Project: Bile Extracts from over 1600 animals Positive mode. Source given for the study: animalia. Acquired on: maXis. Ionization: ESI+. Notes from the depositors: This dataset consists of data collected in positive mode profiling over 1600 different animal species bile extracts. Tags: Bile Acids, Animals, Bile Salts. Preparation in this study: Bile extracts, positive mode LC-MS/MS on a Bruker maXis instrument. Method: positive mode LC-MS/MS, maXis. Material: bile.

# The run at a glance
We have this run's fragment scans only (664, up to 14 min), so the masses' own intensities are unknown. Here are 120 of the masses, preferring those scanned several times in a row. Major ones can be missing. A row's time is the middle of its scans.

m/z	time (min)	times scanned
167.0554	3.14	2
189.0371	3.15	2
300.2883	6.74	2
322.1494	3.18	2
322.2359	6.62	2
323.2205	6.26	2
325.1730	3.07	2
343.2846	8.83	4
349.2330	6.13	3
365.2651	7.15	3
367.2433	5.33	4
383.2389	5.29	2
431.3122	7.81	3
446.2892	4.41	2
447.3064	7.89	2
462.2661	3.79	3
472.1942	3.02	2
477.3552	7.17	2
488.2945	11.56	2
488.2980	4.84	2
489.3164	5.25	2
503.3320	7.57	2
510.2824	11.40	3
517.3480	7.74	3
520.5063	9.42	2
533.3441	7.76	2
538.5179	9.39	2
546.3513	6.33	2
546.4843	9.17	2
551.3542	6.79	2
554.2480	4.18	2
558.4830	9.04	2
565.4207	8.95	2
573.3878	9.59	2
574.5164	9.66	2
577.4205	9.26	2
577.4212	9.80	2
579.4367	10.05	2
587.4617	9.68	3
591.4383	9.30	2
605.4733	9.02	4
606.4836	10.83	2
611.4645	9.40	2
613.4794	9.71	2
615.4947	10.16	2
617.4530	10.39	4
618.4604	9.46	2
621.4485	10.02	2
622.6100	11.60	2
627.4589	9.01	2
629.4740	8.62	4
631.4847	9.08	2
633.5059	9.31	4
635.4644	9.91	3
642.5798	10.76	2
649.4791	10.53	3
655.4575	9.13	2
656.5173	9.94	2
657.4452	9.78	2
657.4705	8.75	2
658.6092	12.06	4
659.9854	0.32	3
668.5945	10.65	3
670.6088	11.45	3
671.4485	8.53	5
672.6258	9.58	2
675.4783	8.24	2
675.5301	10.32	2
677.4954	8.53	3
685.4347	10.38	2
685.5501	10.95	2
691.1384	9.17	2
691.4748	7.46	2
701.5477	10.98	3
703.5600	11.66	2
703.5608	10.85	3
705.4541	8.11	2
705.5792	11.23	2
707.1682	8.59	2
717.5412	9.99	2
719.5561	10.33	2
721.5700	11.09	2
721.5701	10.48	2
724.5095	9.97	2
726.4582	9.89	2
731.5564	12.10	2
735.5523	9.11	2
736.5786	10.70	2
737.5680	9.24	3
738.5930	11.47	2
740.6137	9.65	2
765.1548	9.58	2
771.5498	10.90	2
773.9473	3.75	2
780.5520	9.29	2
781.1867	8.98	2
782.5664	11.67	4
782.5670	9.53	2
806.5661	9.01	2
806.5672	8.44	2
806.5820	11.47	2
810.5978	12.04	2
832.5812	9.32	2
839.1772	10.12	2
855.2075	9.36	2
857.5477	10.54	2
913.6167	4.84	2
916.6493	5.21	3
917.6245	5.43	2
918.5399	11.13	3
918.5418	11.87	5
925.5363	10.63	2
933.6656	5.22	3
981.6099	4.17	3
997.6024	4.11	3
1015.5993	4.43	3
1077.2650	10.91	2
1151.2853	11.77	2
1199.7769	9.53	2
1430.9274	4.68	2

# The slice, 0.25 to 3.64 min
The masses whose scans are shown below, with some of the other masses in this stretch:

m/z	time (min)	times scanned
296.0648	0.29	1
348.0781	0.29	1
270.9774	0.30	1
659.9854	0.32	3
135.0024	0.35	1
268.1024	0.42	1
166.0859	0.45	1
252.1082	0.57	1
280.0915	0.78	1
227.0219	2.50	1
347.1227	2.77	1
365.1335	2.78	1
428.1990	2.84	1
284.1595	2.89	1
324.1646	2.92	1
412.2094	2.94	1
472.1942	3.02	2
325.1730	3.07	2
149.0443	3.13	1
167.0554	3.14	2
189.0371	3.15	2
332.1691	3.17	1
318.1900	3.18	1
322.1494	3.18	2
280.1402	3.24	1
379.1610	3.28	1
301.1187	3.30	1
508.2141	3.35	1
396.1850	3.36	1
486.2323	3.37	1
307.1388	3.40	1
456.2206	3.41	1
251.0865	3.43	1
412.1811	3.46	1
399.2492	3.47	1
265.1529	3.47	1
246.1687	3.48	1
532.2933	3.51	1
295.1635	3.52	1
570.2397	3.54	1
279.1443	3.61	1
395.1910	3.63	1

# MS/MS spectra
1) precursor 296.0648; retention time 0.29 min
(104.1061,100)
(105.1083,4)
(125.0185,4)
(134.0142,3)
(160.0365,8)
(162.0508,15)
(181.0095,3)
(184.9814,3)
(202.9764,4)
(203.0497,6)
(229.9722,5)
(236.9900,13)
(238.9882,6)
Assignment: Tentative composition C8H20KNO6P+. Another ion of the same compound would help confirm this.
Annotated peaks: m/z 236.9900 C5H11KO6P+ (C3H9N lost); m/z 104.1061 C5H14NO+ (C3H6KO5P lost)

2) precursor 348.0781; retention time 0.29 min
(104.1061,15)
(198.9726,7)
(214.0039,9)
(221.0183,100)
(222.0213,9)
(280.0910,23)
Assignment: Best formula C16H14FN3O3S as [M+H]+; not identified further.
Annotated peaks: m/z 221.0183 C10H6FN2OS+ (C6H9NO2 lost)

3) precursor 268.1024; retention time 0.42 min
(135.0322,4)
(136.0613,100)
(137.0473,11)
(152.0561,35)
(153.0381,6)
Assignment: Tentatively Adenosine, Nc1ncnc2c1ncn2C1OC(CO)C(O)C1O (C10H13N5O4, [M+H]+). Likely class: Purine nucleosides.
Candidates for C10H13N5O4 [M+H]+, with the chance of each: Adenosine, Nc1ncnc2c1ncn2C1OC(CO)C(O)C1O, p=0.67; other, p=0.33
Annotated peaks: m/z 152.0561 C5H6N5O+ (C5H8O3 lost); m/z 137.0473 C7H7NO2+•; m/z 136.0613 C5H6N5+ (C5H8O4 lost)

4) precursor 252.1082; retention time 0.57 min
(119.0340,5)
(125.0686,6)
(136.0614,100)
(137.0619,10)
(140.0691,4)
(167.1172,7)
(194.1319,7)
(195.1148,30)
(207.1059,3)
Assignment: Tentatively Deoxyadenosine, Nc1ncnc2c1ncn2C1CC(O)C(CO)O1 or a related isomer (C10H13N5O3, [M+H]+).
Candidates for C10H13N5O3 [M+H]+, with the chance of each: Deoxyadenosine, Nc1ncnc2c1ncn2C1CC(O)C(CO)O1, p=0.40; 5'-deoxyadenosine, CC1OC(n2cnc3c(N)ncnc32)C(O)C1O, p=0.06; cordycepin, Nc1ncnc2c1ncn2C1OC(CO)CC1O, p=0.05; other, p=0.49
Annotated peaks: m/z 136.0614 C5H6N5+ (C5H8O3 lost); m/z 119.0340 C5H3N4+ (C5H11NO3 lost)

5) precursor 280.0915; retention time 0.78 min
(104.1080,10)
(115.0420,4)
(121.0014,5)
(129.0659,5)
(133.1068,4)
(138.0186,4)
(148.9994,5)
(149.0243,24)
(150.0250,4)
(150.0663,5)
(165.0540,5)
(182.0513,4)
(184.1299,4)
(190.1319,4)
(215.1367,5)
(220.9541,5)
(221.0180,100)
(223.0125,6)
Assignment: Tentatively Glycero-3-phosphocholine, C[N+](C)(C)CCOP(=O)([O-])OCC(O)CO or a related isomer (C8H20NO6P, [M+Na]+).
Candidates for C8H20NO6P [M+Na]+, with the chance of each: Glycero-3-phosphocholine, C[N+](C)(C)CCOP(=O)([O-])OCC(O)CO, p=0.34; other, p=0.66
Annotated peaks: m/z 221.0180 C5H11NaO6P+ (C3H9N lost); m/z 184.1299 C8H19NNaO2+ (HO4P lost); m/z 148.9994 C4H6O4P+; m/z 121.0014 CH7NaO3P+ (C7H13NO3 lost)

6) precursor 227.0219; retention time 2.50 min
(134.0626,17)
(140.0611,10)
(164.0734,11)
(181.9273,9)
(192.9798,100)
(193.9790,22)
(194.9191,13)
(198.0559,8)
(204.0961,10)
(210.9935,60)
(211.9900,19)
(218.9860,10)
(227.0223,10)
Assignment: Reads as inorganic or metal-containing ion. A better scan would help confirm this.

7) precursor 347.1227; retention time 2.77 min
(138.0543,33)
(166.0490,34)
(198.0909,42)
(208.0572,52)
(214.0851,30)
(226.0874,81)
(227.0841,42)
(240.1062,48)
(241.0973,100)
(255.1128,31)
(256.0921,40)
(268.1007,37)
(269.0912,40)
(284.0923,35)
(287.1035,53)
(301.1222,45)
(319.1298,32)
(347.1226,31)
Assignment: Likely formula C17H18N2O6 ([M+H]+, ion C17H19N2O6+).
Annotated peaks: m/z 347.1226 precursor; m/z 319.1298 C16H19N2O5+ (CO lost); m/z 287.1035 C15H15N2O4+ (C2H4O2 lost); m/z 284.0923 C16H14NO4+ (CH5NO2 lost); m/z 269.0912 C15H13N2O3+ (C2H6O3 lost); m/z 256.0921 C12H16O6+•; m/z 255.1128 C15H15N2O2+ (C2H4O4 lost); m/z 241.0973 C14H13N2O2+ (C3H6O4 lost); m/z 214.0851 C13H12NO2+ (C4H7NO4 lost); m/z 198.0909 C13H12NO+ (C4H7NO5 lost); m/z 166.0490 C8H8NO3+ (C9H11NO3 lost); m/z 138.0543 C7H8NO2+

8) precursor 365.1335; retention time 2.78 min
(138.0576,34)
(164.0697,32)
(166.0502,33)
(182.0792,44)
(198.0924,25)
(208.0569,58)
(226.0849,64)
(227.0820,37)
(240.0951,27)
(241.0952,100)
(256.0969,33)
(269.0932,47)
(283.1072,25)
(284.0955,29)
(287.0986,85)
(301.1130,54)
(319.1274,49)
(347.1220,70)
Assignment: Tentative composition C17H21N2O7+. Another ion of the same compound would help confirm this.
Annotated peaks: m/z 347.1220 C17H19N2O6+ (H2O lost); m/z 319.1274 C16H19N2O5+ (CH2O2 lost); m/z 301.1130 C13H19NO7+•; m/z 287.0986 C12H17NO7+•; m/z 283.1072 C16H15N2O3+; m/z 256.0969 C15H14NO3+ (C2H7NO4 lost); m/z 241.0952 C14H13N2O2+ (C3H8O5 lost); m/z 227.0820 C13H11N2O2+ (C4H10O5 lost); m/z 226.0849 C14H12NO2+ (C3H9NO5 lost); m/z 182.0792 C9H12NO3+ (C8H9NO4 lost); m/z 166.0502 C8H8NO3+ (C9H13NO4 lost); m/z 164.0697 C9H10NO2+

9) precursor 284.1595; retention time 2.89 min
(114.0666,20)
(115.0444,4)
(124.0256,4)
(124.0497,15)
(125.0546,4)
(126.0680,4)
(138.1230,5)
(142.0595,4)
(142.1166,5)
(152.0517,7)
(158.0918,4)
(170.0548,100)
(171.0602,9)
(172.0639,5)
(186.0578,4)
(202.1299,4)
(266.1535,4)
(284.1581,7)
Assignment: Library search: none. Formula candidates: C13H22N3O4+, score 0.86. The first would be C13H21N3O4 as [M+H]+. Under C13H22N3O4+: assigned ions: 170.0548 C6H8N3O3+, 124.0497 C5H6N3O+, 114.0666 C4H8N3O+.

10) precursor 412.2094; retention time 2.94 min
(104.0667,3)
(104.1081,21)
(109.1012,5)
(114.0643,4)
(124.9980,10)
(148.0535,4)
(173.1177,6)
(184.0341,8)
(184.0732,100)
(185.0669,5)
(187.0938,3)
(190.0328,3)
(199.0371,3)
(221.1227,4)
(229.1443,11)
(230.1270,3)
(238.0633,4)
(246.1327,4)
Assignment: A weak lead: LPC 9:1;O, C17H34NO8P, [M+H]+. A better scan would help confirm this.
Annotated peaks: m/z 229.1443 C12H21O4+ (C5H14NO4P lost); m/z 184.0732 C5H15NO4P+; m/z 173.1177 C9H17O3+; m/z 109.1012 C8H13+

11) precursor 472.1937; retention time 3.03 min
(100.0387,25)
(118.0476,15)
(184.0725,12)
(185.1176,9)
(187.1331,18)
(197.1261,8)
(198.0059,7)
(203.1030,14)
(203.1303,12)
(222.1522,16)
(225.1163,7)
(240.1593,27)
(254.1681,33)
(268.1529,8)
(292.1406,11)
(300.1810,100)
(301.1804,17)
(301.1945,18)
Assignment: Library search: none. No formula scored well. By mass alone: 100.0387 C4H6NO2+.

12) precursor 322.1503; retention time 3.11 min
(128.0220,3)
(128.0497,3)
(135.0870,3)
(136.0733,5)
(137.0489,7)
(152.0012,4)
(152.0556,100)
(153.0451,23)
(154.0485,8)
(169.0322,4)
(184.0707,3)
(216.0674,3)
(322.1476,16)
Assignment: Likely formula C14H19N5O4 ([M+H]+, ion C14H20N5O4+).
Candidates for C14H19N5O4 [M+H]+, with the chance of each: O=C(O)CCCCCCCC(=O)Nc1nc2[nH]cnc2c(=O)[nH]1 (in silico), p=0.23; other, p=0.77
Annotated peaks: m/z 322.1476 precursor; m/z 152.0556 C5H6N5O+ (C9H14O3 lost)

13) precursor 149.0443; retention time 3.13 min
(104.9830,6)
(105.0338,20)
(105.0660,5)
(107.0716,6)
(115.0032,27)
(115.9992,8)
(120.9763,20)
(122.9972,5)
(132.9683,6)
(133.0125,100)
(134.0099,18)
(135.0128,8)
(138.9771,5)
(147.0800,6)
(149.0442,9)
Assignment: Tentative composition C6H13S2+. A better scan would help confirm this.
Annotated peaks: m/z 149.0442 precursor; m/z 133.0125 C5H9S2+ (CH4 lost); m/z 104.9830 C3H5S2+ (C3H8 lost)

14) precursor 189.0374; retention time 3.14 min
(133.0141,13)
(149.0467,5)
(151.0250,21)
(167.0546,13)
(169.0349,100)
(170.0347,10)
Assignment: Tentative composition C5H10NaO6+. Another ion of the same compound would help confirm this. Much of the strong signal is not assigned to this ion.

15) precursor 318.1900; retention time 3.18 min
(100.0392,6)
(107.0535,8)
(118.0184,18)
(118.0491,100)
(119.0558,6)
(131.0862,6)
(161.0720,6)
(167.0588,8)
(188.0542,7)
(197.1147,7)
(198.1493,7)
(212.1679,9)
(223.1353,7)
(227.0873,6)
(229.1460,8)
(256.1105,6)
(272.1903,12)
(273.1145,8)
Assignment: Tentative composition C15H28NO6+. The call may need more than this one scan.
Annotated peaks: m/z 198.1493 C11H20NO2+ (C4H8O4 lost); m/z 188.0542 C7H10NO5+ (C8H18O lost); m/z 131.0862 C10H11+

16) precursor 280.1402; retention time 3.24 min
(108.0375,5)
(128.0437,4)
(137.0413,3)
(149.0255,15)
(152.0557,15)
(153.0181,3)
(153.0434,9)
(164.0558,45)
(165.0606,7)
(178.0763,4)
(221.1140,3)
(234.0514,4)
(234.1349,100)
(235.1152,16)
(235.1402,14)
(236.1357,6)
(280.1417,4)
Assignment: Tentative composition C12H18N5O3+.
Annotated peaks: m/z 280.1417 precursor; m/z 234.1349 C11H16N5O+ (CH2O2 lost); m/z 164.0558 C6H6N5O+ (C6H12O2 lost); m/z 152.0557 C5H6N5O+ (C7H12O2 lost)

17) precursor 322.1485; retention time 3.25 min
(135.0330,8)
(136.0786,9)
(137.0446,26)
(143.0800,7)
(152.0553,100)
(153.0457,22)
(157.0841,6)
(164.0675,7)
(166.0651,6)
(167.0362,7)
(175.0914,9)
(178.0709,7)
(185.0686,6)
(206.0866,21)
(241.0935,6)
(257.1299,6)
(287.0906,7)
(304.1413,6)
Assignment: Likely formula C14H19N5O4 ([M+H]+, ion C14H20N5O4+). A better scan would help confirm this.
Candidates for C14H19N5O4 [M+H]+, with the chance of each: O=C(O)CCCCCCCC(=O)Nc1nc2[nH]cnc2c(=O)[nH]1 (in silico), p=0.17; other, p=0.83
Annotated peaks: m/z 304.1413 C14H18N5O3+ (H2O lost); m/z 241.0935 C9H13N4O4+ (C5H7N lost); m/z 206.0866 C5H12N5O4+ (C9H8 lost); m/z 178.0709 C7H8N5O+ (C7H12O3 lost); m/z 166.0651 C12H8N+; m/z 152.0553 C5H6N5O+ (C9H14O3 lost); m/z 137.0446 C5H5N4O+ (C9H15NO3 lost)

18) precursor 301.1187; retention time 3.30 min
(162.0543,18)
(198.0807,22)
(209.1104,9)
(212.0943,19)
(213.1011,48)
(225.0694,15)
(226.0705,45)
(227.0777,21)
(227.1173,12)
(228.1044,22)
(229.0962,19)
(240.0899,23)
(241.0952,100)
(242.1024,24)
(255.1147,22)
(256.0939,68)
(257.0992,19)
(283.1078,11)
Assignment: Ion formula C16H17N2O4+; adduct and structure open. A better scan would help confirm this.
Candidates for C16H16N2O4 [M+H]+, with the chance of each: C=CC1=C(C)C(=CC2=NC(=O)C(CCC(=O)O)=C2C)NC1=O, p=0.13; CCc1cc(=O)n(C)c2c1C(=O)C1=C(NC(O)C=C1C)C2=O, p=0.04; other, p=0.83
Annotated peaks: m/z 283.1078 C16H15N2O3+ (H2O lost); m/z 242.1024 C14H14N2O2+•; m/z 241.0952 C14H13N2O2+ (C2H4O2 lost); m/z 240.0899 C14H12N2O2+•; m/z 229.0962 C13H13N2O2+ (C3H4O2 lost); m/z 227.1173 C14H15N2O+ (C2H2O3 lost); m/z 213.1011 C13H13N2O+ (C3H4O3 lost); m/z 212.0943 C13H12N2O+•; m/z 162.0543 C9H8NO2+ (C7H9NO2 lost)

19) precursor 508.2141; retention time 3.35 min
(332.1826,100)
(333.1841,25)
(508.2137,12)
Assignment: Likely formula C23H35NO10 ([M+Na]+, ion C23H35NNaO10+). Another ion of the same compound would help confirm this.
Annotated peaks: m/z 508.2137 precursor; m/z 332.1826 C17H27NNaO4+ (C6H8O6 lost)

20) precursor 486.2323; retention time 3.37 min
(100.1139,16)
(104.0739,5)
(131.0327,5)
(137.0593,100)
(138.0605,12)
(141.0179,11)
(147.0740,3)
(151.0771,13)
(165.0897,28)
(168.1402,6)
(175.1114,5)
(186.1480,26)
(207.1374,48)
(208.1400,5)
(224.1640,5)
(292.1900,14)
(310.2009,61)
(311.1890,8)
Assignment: Comes out with scan 19, and the two masses fit one molecule, C23H35NO10, as [M+Na]+ there and [M+H]+ here. The ion is then C23H36NO10+.
Annotated peaks: m/z 310.2009 C17H28NO4+ (C6H8O6 lost); m/z 292.1900 C17H26NO3+ (C6H10O7 lost); m/z 224.1640 C13H22NO2+; m/z 207.1374 C13H19O2+; m/z 186.1480 C10H20NO2+; m/z 175.1114 C12H15O+; m/z 165.0897 C10H13O2+; m/z 141.0179 C6H5O4+; m/z 137.0593 C8H9O2+; m/z 131.0327 C5H7O4+

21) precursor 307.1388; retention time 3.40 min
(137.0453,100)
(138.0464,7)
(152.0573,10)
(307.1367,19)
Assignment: Tentative composition C14H19N4O4+.
Candidates for C14H18N4O4 [M+H]+, with the chance of each: CCCC(=O)C(O)C1CCC(n2cnc3c(=O)[nH]cnc32)O1, p=0.10; CCCC(=O)OCC1CCC(n2cnc3c(=O)[nH]cnc32)O1, p=0.04; other, p=0.86
Annotated peaks: m/z 307.1367 precursor; m/z 152.0573 C7H8N2O2+•; m/z 137.0453 C5H5N4O+ (C9H14O3 lost)

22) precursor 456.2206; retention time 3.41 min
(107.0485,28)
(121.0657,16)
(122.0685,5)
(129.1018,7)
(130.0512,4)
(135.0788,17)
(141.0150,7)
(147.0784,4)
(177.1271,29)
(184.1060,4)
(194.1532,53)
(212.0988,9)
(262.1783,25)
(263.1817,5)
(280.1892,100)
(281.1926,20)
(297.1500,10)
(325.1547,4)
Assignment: Likely formula C22H33NO9 ([M+H]+, ion C22H34NO9+).
Annotated peaks: m/z 280.1892 C16H26NO3+ (C6H8O6 lost); m/z 262.1783 C16H24NO2+ (C6H10O7 lost); m/z 194.1532 C12H20NO+; m/z 177.1271 C12H17O+; m/z 135.0788 C9H11O+; m/z 107.0485 C7H7O+

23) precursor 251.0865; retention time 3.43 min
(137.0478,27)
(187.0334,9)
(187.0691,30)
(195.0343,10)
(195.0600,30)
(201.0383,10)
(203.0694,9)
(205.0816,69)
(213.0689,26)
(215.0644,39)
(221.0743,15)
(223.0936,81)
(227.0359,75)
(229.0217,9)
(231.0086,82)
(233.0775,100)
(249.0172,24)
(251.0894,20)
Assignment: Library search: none. No formula scored well. Mass differences fit 2 H2O to 215.0644, CH2O2 to 205.0816.

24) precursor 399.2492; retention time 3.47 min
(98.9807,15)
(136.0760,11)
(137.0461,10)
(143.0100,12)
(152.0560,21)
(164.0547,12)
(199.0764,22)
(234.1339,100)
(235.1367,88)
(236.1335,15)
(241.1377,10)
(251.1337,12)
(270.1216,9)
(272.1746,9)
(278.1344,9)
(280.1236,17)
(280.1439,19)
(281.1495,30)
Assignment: Tentative composition C18H40O7P+. Another ion of the same compound would help confirm this. Much of the strong signal is not assigned to this ion.

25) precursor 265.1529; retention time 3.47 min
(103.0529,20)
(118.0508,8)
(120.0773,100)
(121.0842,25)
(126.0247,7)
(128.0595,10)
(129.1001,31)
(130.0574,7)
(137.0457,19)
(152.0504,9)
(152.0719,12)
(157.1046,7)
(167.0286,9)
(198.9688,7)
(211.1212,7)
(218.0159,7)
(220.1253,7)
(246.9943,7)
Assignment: Tentative composition C14H21N2O3+.
Candidates for C14H20N2O3 [M+H]+, with the chance of each: Phenylalanylvaline, CC(C)C(NC(=O)C(N)Cc1ccccc1)C(=O)O, p=0.15; other, p=0.85
Annotated peaks: m/z 211.1212 C14H15N2+ (3 H2O lost); m/z 137.0457 C7H7NO2+•; m/z 103.0529 C8H7+ (C6H14N2O3 lost)

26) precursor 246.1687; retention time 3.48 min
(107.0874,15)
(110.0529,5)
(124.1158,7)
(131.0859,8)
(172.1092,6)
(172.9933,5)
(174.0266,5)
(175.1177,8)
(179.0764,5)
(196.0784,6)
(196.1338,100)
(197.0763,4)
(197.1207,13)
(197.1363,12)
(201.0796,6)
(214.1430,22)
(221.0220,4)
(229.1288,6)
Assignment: Ion formula C12H24NO4+; adduct and structure open.
Annotated peaks: m/z 214.1430 C11H20NO3+ (CH4O lost); m/z 196.1338 C11H18NO2+; m/z 131.0859 C10H11+

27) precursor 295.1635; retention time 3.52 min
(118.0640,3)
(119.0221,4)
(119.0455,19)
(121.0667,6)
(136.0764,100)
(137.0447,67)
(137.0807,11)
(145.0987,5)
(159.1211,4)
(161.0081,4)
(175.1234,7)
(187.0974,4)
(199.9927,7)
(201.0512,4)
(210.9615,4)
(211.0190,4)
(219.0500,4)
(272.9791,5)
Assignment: Likely formula C15H22N2O4 ([M+H]+, ion C15H23N2O4+). Likely class: Carboxylic acids and derivatives.
Annotated peaks: m/z 175.1234 C11H15N2+ (C4H8O4 lost); m/z 136.0764 C8H10NO+ (C7H13NO3 lost); m/z 119.0455 C3H7N2O3+ (C12H16O lost)

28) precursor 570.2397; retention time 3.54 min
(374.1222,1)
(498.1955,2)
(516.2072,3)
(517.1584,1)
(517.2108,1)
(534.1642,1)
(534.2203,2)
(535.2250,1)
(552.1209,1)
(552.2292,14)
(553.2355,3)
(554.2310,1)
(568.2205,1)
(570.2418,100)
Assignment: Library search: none. Formula candidates: C34H37NO5P+, score 0.88. Under C34H37NO5P+: fragments: 552.2292 C34H35NO4P+, 534.2203 C34H33NO3P+. Mass differences fit H2O to 552.2292, 2 H2O to 534.2203, 3 H2O to 516.2072.

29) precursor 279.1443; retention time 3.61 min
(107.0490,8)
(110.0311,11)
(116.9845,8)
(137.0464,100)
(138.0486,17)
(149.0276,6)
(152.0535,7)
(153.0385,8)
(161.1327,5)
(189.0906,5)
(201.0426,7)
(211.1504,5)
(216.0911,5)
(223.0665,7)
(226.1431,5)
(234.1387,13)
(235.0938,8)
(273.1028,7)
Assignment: Tentative composition C13H19N4O3+.
Annotated peaks: m/z 107.0490 C7H7O+ (C6H12N4O2 lost)

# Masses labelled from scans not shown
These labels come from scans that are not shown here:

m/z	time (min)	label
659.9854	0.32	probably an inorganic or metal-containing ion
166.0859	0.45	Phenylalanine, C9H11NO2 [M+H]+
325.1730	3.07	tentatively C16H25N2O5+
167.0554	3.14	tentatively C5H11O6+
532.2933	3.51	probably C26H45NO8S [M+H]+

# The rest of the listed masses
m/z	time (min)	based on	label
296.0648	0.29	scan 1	tentatively C8H20KNO6P+
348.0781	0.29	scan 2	probably C16H14FN3O3S [M+H]+
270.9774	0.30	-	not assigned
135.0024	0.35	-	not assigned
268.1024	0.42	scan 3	tentatively Adenosine, C10H13N5O4 [M+H]+
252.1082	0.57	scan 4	tentatively Deoxyadenosine or an isomer, C10H13N5O3 [M+H]+
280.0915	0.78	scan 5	tentatively Glycero-3-phosphocholine or an isomer, C8H20NO6P [M+Na]+
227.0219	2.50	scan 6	probably an inorganic or metal-containing ion
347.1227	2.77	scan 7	probably C17H18N2O6 [M+H]+
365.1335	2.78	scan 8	tentatively C17H21N2O7+
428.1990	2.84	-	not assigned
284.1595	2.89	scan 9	not assigned
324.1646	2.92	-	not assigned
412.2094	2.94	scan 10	tentatively LPC 9:1;O, C17H34NO8P [M+H]+
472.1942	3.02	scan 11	not assigned
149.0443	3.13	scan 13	tentatively C6H13S2+
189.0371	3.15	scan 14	tentatively C5H10NaO6+ (the spectrum may be mixed)
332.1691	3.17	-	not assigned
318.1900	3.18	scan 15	tentatively C15H28NO6+
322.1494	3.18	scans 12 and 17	probably C14H19N5O4 [M+H]+
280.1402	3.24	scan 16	tentatively C12H18N5O3+
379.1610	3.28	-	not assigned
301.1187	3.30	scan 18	probably C16H17N2O4+
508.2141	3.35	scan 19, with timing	probably [M+Na]+ of the molecule that gives 486.2323 (C23H35NO10)
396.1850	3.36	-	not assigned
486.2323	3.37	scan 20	probably C23H35NO10 [M+H]+
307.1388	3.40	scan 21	tentatively C14H19N4O4+
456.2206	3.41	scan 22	probably C22H33NO9 [M+H]+
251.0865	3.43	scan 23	not assigned
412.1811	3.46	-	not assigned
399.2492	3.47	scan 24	tentatively C18H40O7P+ (the spectrum may be mixed)
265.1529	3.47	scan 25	tentatively C14H21N2O3+
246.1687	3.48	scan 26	C12H24NO4+
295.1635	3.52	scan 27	probably C15H22N2O4 [M+H]+
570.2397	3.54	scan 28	not assigned
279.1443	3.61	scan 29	tentatively C13H19N4O3+
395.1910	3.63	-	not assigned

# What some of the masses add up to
- At 3.37 min, 2 masses probably come from one molecule, C23H35NO10: 486.2323 [M+H]+ and 508.2141 [M+Na]+.